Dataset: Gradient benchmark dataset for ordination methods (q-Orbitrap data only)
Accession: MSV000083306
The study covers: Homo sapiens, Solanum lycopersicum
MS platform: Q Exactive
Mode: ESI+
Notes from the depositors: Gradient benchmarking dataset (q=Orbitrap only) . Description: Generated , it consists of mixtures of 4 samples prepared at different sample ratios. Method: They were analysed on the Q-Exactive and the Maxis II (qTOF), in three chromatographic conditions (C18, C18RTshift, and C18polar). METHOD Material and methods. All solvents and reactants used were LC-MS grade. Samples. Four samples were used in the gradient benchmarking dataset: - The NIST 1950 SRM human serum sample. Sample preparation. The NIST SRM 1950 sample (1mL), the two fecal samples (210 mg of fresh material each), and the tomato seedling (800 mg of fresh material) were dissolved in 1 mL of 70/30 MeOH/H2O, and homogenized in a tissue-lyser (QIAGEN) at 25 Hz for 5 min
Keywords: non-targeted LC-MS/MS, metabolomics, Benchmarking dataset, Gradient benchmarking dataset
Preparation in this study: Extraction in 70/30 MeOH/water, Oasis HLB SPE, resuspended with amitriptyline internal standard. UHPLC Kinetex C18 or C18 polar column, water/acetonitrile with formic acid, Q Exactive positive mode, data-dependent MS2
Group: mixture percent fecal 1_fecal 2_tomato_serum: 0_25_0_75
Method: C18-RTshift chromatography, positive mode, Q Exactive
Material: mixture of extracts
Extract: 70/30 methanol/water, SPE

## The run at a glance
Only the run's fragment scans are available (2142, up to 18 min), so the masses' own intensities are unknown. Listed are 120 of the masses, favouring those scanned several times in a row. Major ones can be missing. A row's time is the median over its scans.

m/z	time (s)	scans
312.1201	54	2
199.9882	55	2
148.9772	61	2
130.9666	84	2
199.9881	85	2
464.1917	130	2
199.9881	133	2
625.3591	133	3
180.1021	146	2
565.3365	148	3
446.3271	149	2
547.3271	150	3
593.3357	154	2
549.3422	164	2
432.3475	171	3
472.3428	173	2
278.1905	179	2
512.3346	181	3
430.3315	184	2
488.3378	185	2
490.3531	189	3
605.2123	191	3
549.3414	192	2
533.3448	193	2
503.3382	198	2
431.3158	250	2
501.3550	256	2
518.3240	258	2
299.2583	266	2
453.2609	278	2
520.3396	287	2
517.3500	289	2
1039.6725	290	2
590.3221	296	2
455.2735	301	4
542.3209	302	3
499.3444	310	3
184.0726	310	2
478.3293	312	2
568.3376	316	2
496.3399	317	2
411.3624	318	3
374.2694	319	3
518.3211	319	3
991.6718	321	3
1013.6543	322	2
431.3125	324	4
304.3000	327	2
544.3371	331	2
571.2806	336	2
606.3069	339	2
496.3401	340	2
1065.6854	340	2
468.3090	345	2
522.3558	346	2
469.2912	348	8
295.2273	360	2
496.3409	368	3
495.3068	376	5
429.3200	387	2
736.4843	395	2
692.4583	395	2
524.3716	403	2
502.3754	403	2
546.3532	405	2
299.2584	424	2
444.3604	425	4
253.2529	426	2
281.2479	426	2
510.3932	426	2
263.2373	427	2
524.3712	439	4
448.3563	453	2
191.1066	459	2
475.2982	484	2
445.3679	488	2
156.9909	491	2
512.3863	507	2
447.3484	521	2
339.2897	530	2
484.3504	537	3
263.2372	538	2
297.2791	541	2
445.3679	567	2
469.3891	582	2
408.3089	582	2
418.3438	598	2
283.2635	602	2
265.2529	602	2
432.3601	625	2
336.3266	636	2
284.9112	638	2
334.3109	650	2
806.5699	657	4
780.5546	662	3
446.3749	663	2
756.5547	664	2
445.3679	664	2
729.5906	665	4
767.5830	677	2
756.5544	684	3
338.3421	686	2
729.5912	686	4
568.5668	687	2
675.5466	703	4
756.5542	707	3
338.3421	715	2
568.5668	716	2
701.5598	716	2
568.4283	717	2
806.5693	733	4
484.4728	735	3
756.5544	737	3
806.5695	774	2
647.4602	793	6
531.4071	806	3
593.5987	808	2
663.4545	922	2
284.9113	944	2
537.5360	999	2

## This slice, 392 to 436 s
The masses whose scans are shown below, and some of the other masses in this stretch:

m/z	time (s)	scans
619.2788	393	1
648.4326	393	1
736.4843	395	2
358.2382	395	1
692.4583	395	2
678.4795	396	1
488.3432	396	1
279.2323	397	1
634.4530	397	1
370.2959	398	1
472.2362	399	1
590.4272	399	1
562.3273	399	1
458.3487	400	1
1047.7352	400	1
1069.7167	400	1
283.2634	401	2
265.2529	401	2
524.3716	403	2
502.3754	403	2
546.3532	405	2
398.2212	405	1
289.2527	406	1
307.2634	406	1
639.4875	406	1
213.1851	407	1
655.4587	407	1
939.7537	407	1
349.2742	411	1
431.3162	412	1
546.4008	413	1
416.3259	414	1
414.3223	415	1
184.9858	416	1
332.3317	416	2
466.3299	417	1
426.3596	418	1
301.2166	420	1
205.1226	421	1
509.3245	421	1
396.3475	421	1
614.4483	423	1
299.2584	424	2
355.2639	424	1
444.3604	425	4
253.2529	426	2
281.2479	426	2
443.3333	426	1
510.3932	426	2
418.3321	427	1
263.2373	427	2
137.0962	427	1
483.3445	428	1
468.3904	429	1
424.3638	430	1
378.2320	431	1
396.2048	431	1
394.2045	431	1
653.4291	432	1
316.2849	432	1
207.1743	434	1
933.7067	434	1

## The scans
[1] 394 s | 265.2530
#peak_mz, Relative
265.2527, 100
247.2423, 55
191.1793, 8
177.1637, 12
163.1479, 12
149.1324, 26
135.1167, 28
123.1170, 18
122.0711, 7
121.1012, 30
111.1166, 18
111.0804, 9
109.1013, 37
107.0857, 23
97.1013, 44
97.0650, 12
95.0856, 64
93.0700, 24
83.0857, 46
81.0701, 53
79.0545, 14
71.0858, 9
The ion is C18H33O+.
Fragment ions:
- 71.0858 C5H11+
- 79.0545 C6H7+
- 81.0701 C6H9+
- 83.0857 C6H11+
- 93.0700 C7H9+
- 95.0856 C7H11+
- 97.0650 C6H9O+
- 97.1013 C7H13+
- 107.0857 C8H11+
- 109.1013 C8H13+
- 111.0804 C7H11O+
- 111.1166 C8H15+
- 121.1012 C9H13+
- 123.1170 C9H15+
- 135.1167 C10H15+
- 149.1324 C11H17+
- 163.1479 C12H19+
- 177.1637 C13H21+ (C5H12O lost)
- 191.1793 C14H23+ (C4H10O lost)
- 247.2423 C18H31+ (H2O lost)
- 265.2527 C18H33O+ (precursor)

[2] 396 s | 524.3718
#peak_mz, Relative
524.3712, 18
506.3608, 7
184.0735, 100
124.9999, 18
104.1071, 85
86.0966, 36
lysophosphatidylcholine; LPC 18:0; C26H54NO7P; [M+H]+. Branching and the place of the chain on the backbone are not determined.
Fragment ions:
- 86.0966 C5H12N+
- 104.1071 C5H14NO+
- 124.9999 C2H6O4P+
- 184.0735 C5H15NO4P+
- 506.3608 C26H53NO6P+ (H2O lost)
- 524.3712 C26H55NO7P+ (precursor)

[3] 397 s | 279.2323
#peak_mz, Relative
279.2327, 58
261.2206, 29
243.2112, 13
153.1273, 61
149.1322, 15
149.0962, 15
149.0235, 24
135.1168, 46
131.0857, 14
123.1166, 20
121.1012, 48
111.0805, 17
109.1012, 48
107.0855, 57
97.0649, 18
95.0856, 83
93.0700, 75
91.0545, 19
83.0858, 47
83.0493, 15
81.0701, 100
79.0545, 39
The ion is C18H31O2+. Likely class: Fatty Acyls.
Fragment ions:
- 79.0545 C6H7+
- 81.0701 C6H9+
- 83.0493 C5H7O+
- 83.0858 C6H11+
- 91.0545 C7H7+
- 93.0700 C7H9+
- 95.0856 C7H11+
- 97.0649 C6H9O+
- 107.0855 C8H11+
- 109.1012 C8H13+
- 111.0805 C7H11O+
- 121.1012 C9H13+
- 123.1166 C9H15+
- 131.0857 C10H11+
- 135.1168 C10H15+
- 149.0962 C10H13O+
- 149.1322 C11H17+
- 153.1273 C10H17O+
- 243.2112 C18H27+ (2 H2O lost)
- 261.2206 C18H29O+ (H2O lost)
- 279.2327 C18H31O2+ (precursor)

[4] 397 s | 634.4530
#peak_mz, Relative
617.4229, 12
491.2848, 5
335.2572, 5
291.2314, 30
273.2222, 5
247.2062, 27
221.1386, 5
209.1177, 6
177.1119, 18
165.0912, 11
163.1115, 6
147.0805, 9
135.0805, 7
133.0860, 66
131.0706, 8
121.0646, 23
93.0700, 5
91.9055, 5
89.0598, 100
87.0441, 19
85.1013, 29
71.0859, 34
Neutral formula C33H60O10 ([M+NH4]+); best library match Nonoxynol-9, SMILES C(COCCOCCOCCOc1ccc(CCCCCCCCC)cc1)OCCOCCOCCOCCOCCO.
Fragment ions:
- 71.0859 C5H11+
- 85.1013 C6H13+
- 87.0441 C4H7O2+
- 89.0598 C4H9O2+
- 93.0700 C7H9+
- 121.0646 C8H9O+
- 131.0706 C6H11O3+
- 133.0860 C6H13O3+
- 135.0805 C9H11O+
- 147.0805 C10H11O+
- 163.1115 C11H15O+
- 165.0912 C10H13O2+
- 177.1119 C8H17O4+
- 209.1177 C12H17O3+
- 221.1386 C10H21O5+
- 247.2062 C17H27O+
- 273.2222 C19H29O+
- 291.2314 C19H31O2+
- 335.2572 C21H35O3+
- 491.2848 C24H43O10+

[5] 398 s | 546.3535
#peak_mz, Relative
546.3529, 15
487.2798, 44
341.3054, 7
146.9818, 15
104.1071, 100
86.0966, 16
Elutes with scan 2, and together they fit one molecule, C26H54NO7P, as [M+H]+ there and [M+Na]+ here. Lipid LPC 18:0 (C26H54NO7P, [M+Na]+), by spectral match. Branching and the place of the chain on the backbone are not determined.
Fragment ions:
- 86.0966 C5H12N+
- 104.1071 C5H14NO+
- 146.9818 C2H5NaO4P+
- 341.3054 C21H41O3+
- 487.2798 C23H45NaO7P+ (C3H9N lost)
- 546.3529 C26H54NNaO7P+ (precursor)

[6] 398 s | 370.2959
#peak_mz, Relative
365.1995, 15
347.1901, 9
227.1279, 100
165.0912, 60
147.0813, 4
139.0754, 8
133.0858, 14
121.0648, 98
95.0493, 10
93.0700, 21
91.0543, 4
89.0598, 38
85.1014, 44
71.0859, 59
C21H40NO4+; most likely C21H36O4 as [M+NH4]+. No structure assigned.
Fragment ions:
- 71.0859 C5H11+
- 85.1014 C6H13+
- 91.0543 C7H7+
- 93.0700 C7H9+
- 95.0493 C6H7O+
- 121.0648 C8H9O+
- 139.0754 C8H11O2+
- 147.0813 C10H11O+
- 165.0912 C10H13O2+
- 227.1279 C12H19O4+
Ranked candidates for C21H36O4 [M+NH4]+:
- CCCCCCC(C)(C)c1ccc(OCCOCCOCCO)cc1 (29%)
- something else (71%)

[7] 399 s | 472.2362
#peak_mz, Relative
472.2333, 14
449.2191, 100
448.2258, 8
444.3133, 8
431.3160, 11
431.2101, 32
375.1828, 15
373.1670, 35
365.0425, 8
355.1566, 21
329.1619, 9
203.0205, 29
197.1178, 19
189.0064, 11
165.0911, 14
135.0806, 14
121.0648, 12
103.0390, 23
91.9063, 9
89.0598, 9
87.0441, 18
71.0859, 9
By mass alone: 135.0806 C9H11O+, 121.0648 C8H9O+, 103.0390 C4H7O3+, 89.0598 C4H9O2+, 87.0441 C4H7O2+, 71.0859 C5H11+.

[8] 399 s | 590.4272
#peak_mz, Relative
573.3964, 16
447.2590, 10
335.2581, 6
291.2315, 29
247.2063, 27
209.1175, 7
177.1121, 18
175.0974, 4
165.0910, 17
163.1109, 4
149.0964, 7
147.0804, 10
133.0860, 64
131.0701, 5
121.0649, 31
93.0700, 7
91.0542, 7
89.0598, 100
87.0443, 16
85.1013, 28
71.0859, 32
[M+NH4]+ of C31H56O9; a weak lead is CCCCCCCCCc1ccc(OCCOCCOCCOCCOCCOCCOCCOCCO)cc1 or something close to it.
Fragment ions:
- 71.0859 C5H11+
- 85.1013 C6H13+
- 87.0443 C4H7O2+
- 91.0542 C7H7+
- 93.0700 C7H9+
- 121.0649 C8H9O+
- 131.0701 C6H11O3+
- 147.0804 C10H11O+
- 149.0964 C10H13O+
- 163.1109 C11H15O+
- 165.0910 C10H13O2+
- 175.0974 C8H15O4+
- 209.1175 C12H17O3+
- 247.2063 C17H27O+
- 291.2315 C19H31O2+
- 447.2590 C22H39O9+
Ranked candidates for C31H56O9 [M+NH4]+:
- CCCCCCCCCc1ccc(OCCOCCOCCOCCOCCOCCOCCOCCO)cc1 (25%)
- CCCCCCC(C)(C)c1ccc(OCCOCCOCCOCCOCCOCCOCCOCCO)cc1 (20%)
- something else (55%)

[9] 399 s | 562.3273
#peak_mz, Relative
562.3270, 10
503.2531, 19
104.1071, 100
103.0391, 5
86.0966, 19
Appears at about the same time as scan 2, and the two masses fit one molecule, C26H54NO7P, as [M+H]+ there and [M+K]+ here. Likely the lipid LPC 18:0 (C26H54NO7P, [M+K]+).
Fragment ions:
- 86.0966 C5H12N+
- 103.0391 C4H7O3+
- 104.1071 C5H14NO+
- 503.2531 C23H45KO7P+ (C3H9N lost)
- 562.3270 C26H54KNO7P+ (precursor)

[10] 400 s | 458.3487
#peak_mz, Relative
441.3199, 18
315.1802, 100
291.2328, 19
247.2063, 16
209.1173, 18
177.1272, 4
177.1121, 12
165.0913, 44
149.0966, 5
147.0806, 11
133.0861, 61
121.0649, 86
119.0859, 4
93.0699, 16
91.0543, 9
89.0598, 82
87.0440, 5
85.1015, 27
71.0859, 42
C25H48NO6+; most likely C25H44O6 as [M+NH4]+. No structure assigned.
Fragment ions:
- 71.0859 C5H11+
- 85.1015 C6H13+
- 87.0440 C4H7O2+
- 91.0543 C7H7+
- 93.0699 C7H9+
- 119.0859 C9H11+
- 121.0649 C8H9O+
- 147.0806 C10H11O+
- 149.0966 C10H13O+
- 165.0913 C10H13O2+
- 177.1272 C12H17O+
- 209.1173 C12H17O3+
- 247.2063 C17H27O+
- 315.1802 C16H27O6+
- 441.3199 C25H45O6+ (NH3 lost)
Ranked candidates for C25H44O6 [M+NH4]+:
- CCCCCCC(C)(C)c1ccc(OCCOCCOCCOCCOCCO)cc1 (28%)
- CCCCCCCCCc1ccc(OCCOCCOCCOCCOCCO)cc1 (14%)
- something else (58%)

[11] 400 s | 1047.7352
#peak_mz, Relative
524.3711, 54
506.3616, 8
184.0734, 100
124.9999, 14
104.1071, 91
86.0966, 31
Elutes with scan 2, and the two masses fit one molecule, C26H54NO7P, as [M+H]+ there and [2M+H]+ here. So this ion is probably C52H109N2O14P2+.
Fragment ions:
- 86.0966 C5H12N+
- 104.1071 C5H14NO+
- 124.9999 C2H6O4P+
- 184.0734 C5H15NO4P+

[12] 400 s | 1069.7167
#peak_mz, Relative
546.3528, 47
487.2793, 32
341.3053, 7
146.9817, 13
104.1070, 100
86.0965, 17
Elutes with scan 2, and the two masses fit one molecule, C26H54NO7P, as [M+H]+ there and [2M+Na]+ here. So this ion is probably C52H108N2NaO14P2+.
Fragment ions:
- 86.0965 C5H12N+
- 104.1070 C5H14NO+
- 146.9817 C2H5NaO4P+

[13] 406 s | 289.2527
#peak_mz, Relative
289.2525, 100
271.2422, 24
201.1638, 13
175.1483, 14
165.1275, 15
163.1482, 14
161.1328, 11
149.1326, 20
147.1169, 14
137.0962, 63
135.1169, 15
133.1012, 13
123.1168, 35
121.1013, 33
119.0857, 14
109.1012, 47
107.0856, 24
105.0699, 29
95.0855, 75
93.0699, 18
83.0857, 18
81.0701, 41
The ion is C20H33O+.
Fragment ions:
- 81.0701 C6H9+
- 83.0857 C6H11+
- 93.0699 C7H9+
- 95.0855 C7H11+
- 105.0699 C8H9+
- 107.0856 C8H11+
- 109.1012 C8H13+
- 119.0857 C9H11+
- 121.1013 C9H13+
- 123.1168 C9H15+
- 133.1012 C10H13+
- 135.1169 C10H15+
- 137.0962 C9H13O+
- 147.1169 C11H15+
- 149.1326 C11H17+
- 161.1328 C12H17+
- 163.1482 C12H19+
- 165.1275 C11H17O+
- 175.1483 C13H19+
- 201.1638 C15H21+ (C5H12O lost)
- 271.2422 C20H31+ (H2O lost)
- 289.2525 C20H33O+ (precursor)

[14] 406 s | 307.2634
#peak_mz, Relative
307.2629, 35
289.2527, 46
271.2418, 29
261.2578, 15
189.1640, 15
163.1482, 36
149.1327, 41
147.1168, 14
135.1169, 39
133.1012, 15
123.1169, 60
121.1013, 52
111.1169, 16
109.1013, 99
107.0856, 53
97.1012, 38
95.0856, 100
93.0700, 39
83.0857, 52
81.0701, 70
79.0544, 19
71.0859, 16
The ion is C20H35O2+.
Fragment ions:
- 71.0859 C5H11+
- 79.0544 C6H7+
- 81.0701 C6H9+
- 83.0857 C6H11+
- 93.0700 C7H9+
- 95.0856 C7H11+
- 97.1012 C7H13+
- 107.0856 C8H11+
- 109.1013 C8H13+
- 111.1169 C8H15+
- 121.1013 C9H13+
- 123.1169 C9H15+
- 133.1012 C10H13+
- 135.1169 C10H15+
- 147.1168 C11H15+
- 149.1327 C11H17+
- 163.1482 C12H19+
- 189.1640 C14H21+
- 261.2578 C19H33+ (CH2O2 lost)
- 271.2418 C20H31+ (2 H2O lost)
- 289.2527 C20H33O+ (H2O lost)
- 307.2629 C20H35O2+ (precursor)

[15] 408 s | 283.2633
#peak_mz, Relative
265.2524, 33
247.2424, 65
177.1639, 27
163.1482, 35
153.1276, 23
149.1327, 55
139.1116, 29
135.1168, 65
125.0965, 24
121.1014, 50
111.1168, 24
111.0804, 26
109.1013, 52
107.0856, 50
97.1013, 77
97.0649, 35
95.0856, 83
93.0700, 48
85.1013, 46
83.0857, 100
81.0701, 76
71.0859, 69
Tentative: FA 18:1 (C18H34O2, [M+H]+). Double-bond position and branching are not determined.
Fragment ions:
- 71.0859 C5H11+
- 81.0701 C6H9+
- 83.0857 C6H11+
- 85.1013 C6H13+
- 93.0700 C7H9+
- 95.0856 C7H11+
- 97.0649 C6H9O+
- 97.1013 C7H13+
- 107.0856 C8H11+
- 109.1013 C8H13+
- 111.0804 C7H11O+
- 111.1168 C8H15+
- 121.1014 C9H13+
- 125.0965 C8H13O+
- 135.1168 C10H15+
- 139.1116 C9H15O+
- 149.1327 C11H17+
- 247.2424 C18H31+ (2 H2O lost)
- 265.2524 C18H33O+ (H2O lost)

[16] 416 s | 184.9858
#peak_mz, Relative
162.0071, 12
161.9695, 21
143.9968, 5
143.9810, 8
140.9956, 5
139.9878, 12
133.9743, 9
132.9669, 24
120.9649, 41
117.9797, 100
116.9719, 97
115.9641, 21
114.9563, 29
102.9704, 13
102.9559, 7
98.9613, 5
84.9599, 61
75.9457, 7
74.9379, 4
Reads as inorganic or metal-containing ion.

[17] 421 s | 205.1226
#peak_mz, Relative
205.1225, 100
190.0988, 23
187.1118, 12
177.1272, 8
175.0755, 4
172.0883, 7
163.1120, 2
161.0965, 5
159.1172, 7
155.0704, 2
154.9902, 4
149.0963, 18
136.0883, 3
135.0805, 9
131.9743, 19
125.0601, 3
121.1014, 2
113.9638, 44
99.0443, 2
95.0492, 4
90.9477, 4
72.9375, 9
C13H17O2+; most likely C13H16O2 as [M+H]+. No structure assigned. A better scan would help confirm this.
Fragment ions:
- 95.0492 C6H7O+
- 99.0443 C5H7O2+
- 121.1014 C9H13+ (C4H4O2 lost)
- 125.0601 C7H9O2+ (C6H8 lost)
- 135.0805 C9H11O+ (C4H6O lost)
- 149.0963 C10H13O+ (C3H4O lost)
- 159.1172 C12H15+ (CH2O2 lost)
- 161.0965 C11H13O+ (C2H4O lost)
- 163.1120 C11H15O+ (C2H2O lost)
- 172.0883 C12H12O+•
- 175.0755 C11H11O2+ (C2H6 lost)
- 177.1272 C12H17O+ (CO lost)
- 187.1118 C13H15O+ (H2O lost)
- 190.0988 C12H14O2+•
- 205.1225 C13H17O2+ (precursor)
Ranked candidates for C13H16O2 [M+H]+:
- 2,5,7,8-tetramethyl-2H-chromen-6-ol, Cc1c(C)c2c(c(C)c1O)C=CC(C)O2 (39%)
- 2,2,3,5,6-pentamethyl-1-benzofuran-4-one, CC1=C(C)C(=O)C2=C(C)C(C)(C)OC2=C1 (3%)
- something else (58%)

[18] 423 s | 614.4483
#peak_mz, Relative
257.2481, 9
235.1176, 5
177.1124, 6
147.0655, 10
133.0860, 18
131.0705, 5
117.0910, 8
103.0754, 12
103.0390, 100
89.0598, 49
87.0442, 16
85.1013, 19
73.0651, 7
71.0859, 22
[M+NH4]+ of C30H60O11; a weak lead is CCCCCCCCCCCCOCCOCCOCCOCCOCCOCCOCCOCCOCC(=O)O or something close to it.
Fragment ions:
- 71.0859 C5H11+
- 73.0651 C4H9O+
- 85.1013 C6H13+
- 87.0442 C4H7O2+
- 89.0598 C4H9O2+
- 103.0390 C4H7O3+
- 103.0754 C5H11O2+
- 117.0910 C6H13O2+
- 131.0705 C6H11O3+
- 133.0860 C6H13O3+
- 147.0655 C6H11O4+
- 177.1124 C8H17O4+
- 235.1176 C10H19O6+
- 257.2481 C16H33O2+
Ranked candidates for C30H60O11 [M+NH4]+:
- CCCCCCCCCCCCOCCOCCOCCOCCOCCOCCOCCOCCOCC(=O)O (42%)
- something else (58%)

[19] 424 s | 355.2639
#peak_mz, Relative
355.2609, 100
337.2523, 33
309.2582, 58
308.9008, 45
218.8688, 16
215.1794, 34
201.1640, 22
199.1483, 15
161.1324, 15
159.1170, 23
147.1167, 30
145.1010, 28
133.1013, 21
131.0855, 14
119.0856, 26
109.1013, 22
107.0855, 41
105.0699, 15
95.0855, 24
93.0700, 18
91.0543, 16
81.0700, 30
Mass differences fit H2O to 337.2523, CH2O2 to 309.2582. By mass alone: 161.1324 C12H17+, 159.1170 C12H15+, 147.1167 C11H15+, 145.1010 C11H13+, 133.1013 C10H13+, 131.0855 C10H11+, 119.0856 C9H11+, 109.1013 C8H13+, 107.0855 C8H11+, 105.0699 C8H9+, 95.0855 C7H11+, 93.0700 C7H9+, 91.0543 C7H7+, 81.0700 C6H9+. Often a marker: 91.0543 (benzyl or tropylium); isomers are possible.

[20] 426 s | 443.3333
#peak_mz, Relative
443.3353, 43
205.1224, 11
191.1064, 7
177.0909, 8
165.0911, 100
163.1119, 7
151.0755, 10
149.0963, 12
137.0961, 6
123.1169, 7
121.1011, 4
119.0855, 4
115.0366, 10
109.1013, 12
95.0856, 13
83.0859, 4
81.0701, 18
By mass alone: 163.1119 C11H15O+, 149.0963 C10H13O+, 137.0961 C9H13O+, 123.1169 C9H15+, 109.1013 C8H13+, 95.0856 C7H11+, 81.0701 C6H9+.

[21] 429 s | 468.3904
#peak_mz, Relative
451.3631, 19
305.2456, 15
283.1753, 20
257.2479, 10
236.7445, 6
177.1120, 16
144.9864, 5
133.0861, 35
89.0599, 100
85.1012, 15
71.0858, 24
[M+NH4]+ of C24H50O7; a weak lead is Hexaethylene glycol monododecyl ether, CCCCCCCCCCCCOCCOCCOCCOCCOCCOCCO or something close to it.
Fragment ions:
- 71.0858 C5H11+
- 85.1012 C6H13+
- 257.2479 C16H33O2+
- 283.1753 C12H27O7+
- 451.3631 C24H51O7+ (NH3 lost)
Ranked candidates for C24H50O7 [M+NH4]+:
- Hexaethylene glycol monododecyl ether, CCCCCCCCCCCCOCCOCCOCCOCCOCCOCCO (33%)
- something else (67%)

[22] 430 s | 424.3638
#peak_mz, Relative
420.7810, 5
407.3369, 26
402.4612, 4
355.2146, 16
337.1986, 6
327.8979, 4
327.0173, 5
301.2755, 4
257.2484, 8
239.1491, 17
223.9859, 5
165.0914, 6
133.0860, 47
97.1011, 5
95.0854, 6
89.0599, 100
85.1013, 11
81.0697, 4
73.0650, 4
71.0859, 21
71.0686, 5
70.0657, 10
[M+NH4]+ of C22H46O6; probably Laureth-5, CCCCCCCCCCCCOCCOCCOCCOCCOCCO or a near isomer.
Fragment ions:
- 71.0859 C5H11+
- 73.0650 C4H9O+
- 81.0697 C6H9+
- 85.1013 C6H13+
- 95.0854 C7H11+
- 97.1011 C7H13+
- 165.0914 C10H13O2+
- 239.1491 C10H23O6+
- 407.3369 C22H47O6+ (NH3 lost)
Ranked candidates for C22H46O6 [M+NH4]+:
- Laureth-5, CCCCCCCCCCCCOCCOCCOCCOCCOCCO (38%)
- something else (62%)

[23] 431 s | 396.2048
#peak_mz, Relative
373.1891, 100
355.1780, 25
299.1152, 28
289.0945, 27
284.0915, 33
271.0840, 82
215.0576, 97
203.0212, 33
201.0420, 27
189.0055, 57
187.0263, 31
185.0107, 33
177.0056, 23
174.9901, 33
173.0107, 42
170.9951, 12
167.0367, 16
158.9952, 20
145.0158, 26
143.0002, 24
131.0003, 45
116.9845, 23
Reads as metal adduct ion.

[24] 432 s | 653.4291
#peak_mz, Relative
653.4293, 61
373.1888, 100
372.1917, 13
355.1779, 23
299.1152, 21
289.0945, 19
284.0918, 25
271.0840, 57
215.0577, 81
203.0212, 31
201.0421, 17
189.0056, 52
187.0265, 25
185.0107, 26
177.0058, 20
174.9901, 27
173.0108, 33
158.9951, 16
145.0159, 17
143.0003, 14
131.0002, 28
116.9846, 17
Formula candidates: C35H62N2O7P+ 0.55. Top candidate: [M+H]+ of C35H61N2O7P. If C35H62N2O7P+: peaks explained: 373.1888 C17H30N2O5P+, 355.1779 C17H28N2O4P+, 299.1152 C13H20N2O4P+, 289.0945 C11H18N2O5P+, 284.0918 C16H14NO4+, 271.0840 C11H16N2O4P+, 215.0577 C8H12N2O3P+, 203.0212 C6H8N2O4P+, 201.0421 C7H10N2O3P+, 189.0056 C5H6N2O4P+, 187.0265 C6H8N2O3P+, 185.0107 C6H6N2O3P+, 177.0058 C4H6N2O4P+, 174.9901 C4H4N2O4P+, 173.0108 C5H6N2O3P+, 158.9951 C4H4N2O3P+.

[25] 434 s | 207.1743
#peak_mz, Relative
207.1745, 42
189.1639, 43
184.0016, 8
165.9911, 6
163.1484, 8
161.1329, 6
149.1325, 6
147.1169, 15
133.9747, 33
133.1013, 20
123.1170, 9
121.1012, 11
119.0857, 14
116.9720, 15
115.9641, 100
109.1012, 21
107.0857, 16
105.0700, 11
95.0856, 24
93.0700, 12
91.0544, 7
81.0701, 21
C14H23O+; most likely C14H22O as [M+H]+. No structure assigned.
Fragment ions:
- 81.0701 C6H9+
- 91.0544 C7H7+
- 93.0700 C7H9+
- 95.0856 C7H11+
- 105.0700 C8H9+
- 107.0857 C8H11+
- 109.1012 C8H13+ (C6H10O lost)
- 119.0857 C9H11+ (C5H12O lost)
- 121.1012 C9H13+ (C5H10O lost)
- 123.1170 C9H15+ (C5H8O lost)
- 133.1013 C10H13+ (C4H10O lost)
- 147.1169 C11H15+ (C3H8O lost)
- 149.1325 C11H17+ (C3H6O lost)
- 161.1329 C12H17+ (C2H6O lost)
- 163.1484 C12H19+ (C2H4O lost)
- 189.1639 C14H21+ (H2O lost)
- 207.1745 C14H23O+ (precursor)

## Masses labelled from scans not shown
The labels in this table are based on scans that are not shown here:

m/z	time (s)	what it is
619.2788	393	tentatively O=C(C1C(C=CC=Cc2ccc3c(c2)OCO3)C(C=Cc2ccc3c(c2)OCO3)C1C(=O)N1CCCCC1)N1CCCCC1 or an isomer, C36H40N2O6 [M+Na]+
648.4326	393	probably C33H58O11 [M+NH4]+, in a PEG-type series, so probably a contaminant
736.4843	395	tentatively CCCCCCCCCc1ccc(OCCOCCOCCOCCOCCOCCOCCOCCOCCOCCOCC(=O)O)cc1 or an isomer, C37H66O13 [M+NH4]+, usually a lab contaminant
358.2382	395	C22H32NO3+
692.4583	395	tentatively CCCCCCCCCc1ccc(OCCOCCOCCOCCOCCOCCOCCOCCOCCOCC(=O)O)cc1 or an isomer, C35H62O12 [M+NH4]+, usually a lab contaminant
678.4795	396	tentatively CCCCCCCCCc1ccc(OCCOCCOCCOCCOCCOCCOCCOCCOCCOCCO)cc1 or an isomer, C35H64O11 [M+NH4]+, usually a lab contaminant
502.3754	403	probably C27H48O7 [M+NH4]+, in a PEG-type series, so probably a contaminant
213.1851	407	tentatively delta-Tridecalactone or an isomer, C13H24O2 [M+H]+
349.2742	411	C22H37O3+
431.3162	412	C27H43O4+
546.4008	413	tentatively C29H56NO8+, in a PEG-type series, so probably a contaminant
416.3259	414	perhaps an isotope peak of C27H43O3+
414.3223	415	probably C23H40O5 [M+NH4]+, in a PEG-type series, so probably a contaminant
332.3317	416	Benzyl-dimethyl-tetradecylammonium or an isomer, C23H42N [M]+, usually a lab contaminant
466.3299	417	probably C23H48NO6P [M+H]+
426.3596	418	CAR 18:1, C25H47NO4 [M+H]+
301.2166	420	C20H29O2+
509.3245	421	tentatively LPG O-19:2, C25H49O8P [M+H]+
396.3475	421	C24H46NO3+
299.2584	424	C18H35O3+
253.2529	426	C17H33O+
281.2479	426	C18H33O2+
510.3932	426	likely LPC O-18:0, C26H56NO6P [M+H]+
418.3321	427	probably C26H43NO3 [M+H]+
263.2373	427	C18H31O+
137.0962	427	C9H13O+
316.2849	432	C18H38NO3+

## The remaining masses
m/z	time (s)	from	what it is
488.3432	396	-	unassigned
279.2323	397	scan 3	C18H31O2+
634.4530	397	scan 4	putatively Nonoxynol-9, C33H60O10 [M+NH4]+, usually a lab contaminant
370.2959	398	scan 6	probably C21H36O4 [M+NH4]+, in a PEG-type series, so probably a contaminant
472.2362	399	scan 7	unassigned
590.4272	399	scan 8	tentatively CCCCCCCCCc1ccc(OCCOCCOCCOCCOCCOCCOCCOCCO)cc1 or an isomer, C31H56O9 [M+NH4]+, usually a lab contaminant
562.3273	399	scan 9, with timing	probably [M+K]+ of the molecule that gives 524.3716 (LPC 18:0)
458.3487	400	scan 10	probably C25H44O6 [M+NH4]+, in a PEG-type series, so probably a contaminant
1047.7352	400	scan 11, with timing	probably [2M+H]+ of the molecule that gives 524.3716 (LPC 18:0)
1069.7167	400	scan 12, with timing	probably [2M+Na]+ of the molecule that gives 524.3716 (LPC 18:0)
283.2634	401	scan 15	tentatively FA 18:1 or an isomer, C18H34O2 [M+H]+
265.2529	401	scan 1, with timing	probably [M+H-H2O]+ of the molecule that gives 283.2634 (tentatively FA 18:1 or an isomer)
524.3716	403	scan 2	LPC 18:0, C26H54NO7P [M+H]+
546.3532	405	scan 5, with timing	probably [M+Na]+ of the molecule that gives 524.3716 (LPC 18:0)
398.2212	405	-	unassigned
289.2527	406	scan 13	C20H33O+
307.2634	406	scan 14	C20H35O2+
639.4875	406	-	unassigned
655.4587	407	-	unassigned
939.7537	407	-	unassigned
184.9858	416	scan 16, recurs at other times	probably an inorganic or metal-containing ion (perhaps background, or a peak's tail)
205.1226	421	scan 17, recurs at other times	probably C13H16O2 [M+H]+ (perhaps background, or a peak's tail)
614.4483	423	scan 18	tentatively CCCCCCCCCCCCOCCOCCOCCOCCOCCOCCOCCOCCOCC(=O)O or an isomer, C30H60O11 [M+NH4]+, usually a lab contaminant
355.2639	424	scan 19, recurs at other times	unassigned (perhaps background, or a peak's tail)
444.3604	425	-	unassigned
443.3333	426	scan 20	unassigned
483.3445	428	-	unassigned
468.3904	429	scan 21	tentatively Hexaethylene glycol monododecyl ether or an isomer, C24H50O7 [M+NH4]+, usually a lab contaminant
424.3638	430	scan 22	likely Laureth-5 or an isomer, C22H46O6 [M+NH4]+, usually a lab contaminant
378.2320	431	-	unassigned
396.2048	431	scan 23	probably a metal adduct ion
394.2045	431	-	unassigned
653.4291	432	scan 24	unassigned
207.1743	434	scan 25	probably C14H22O [M+H]+
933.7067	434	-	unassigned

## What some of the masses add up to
- At 401 s, 2 masses probably come from one molecule, tentatively FA 18:1 or an isomer (C18H34O2): 283.2634 [M+H]+ and 265.2529 [M+H-H2O]+.
- At 403 s, 5 masses probably come from one molecule, LPC 18:0 (C26H54NO7P): 524.3716 [M+H]+, 546.3532 [M+Na]+, 562.3273 [M+K]+, 1047.7352 [2M+H]+ and 1069.7167 [2M+Na]+.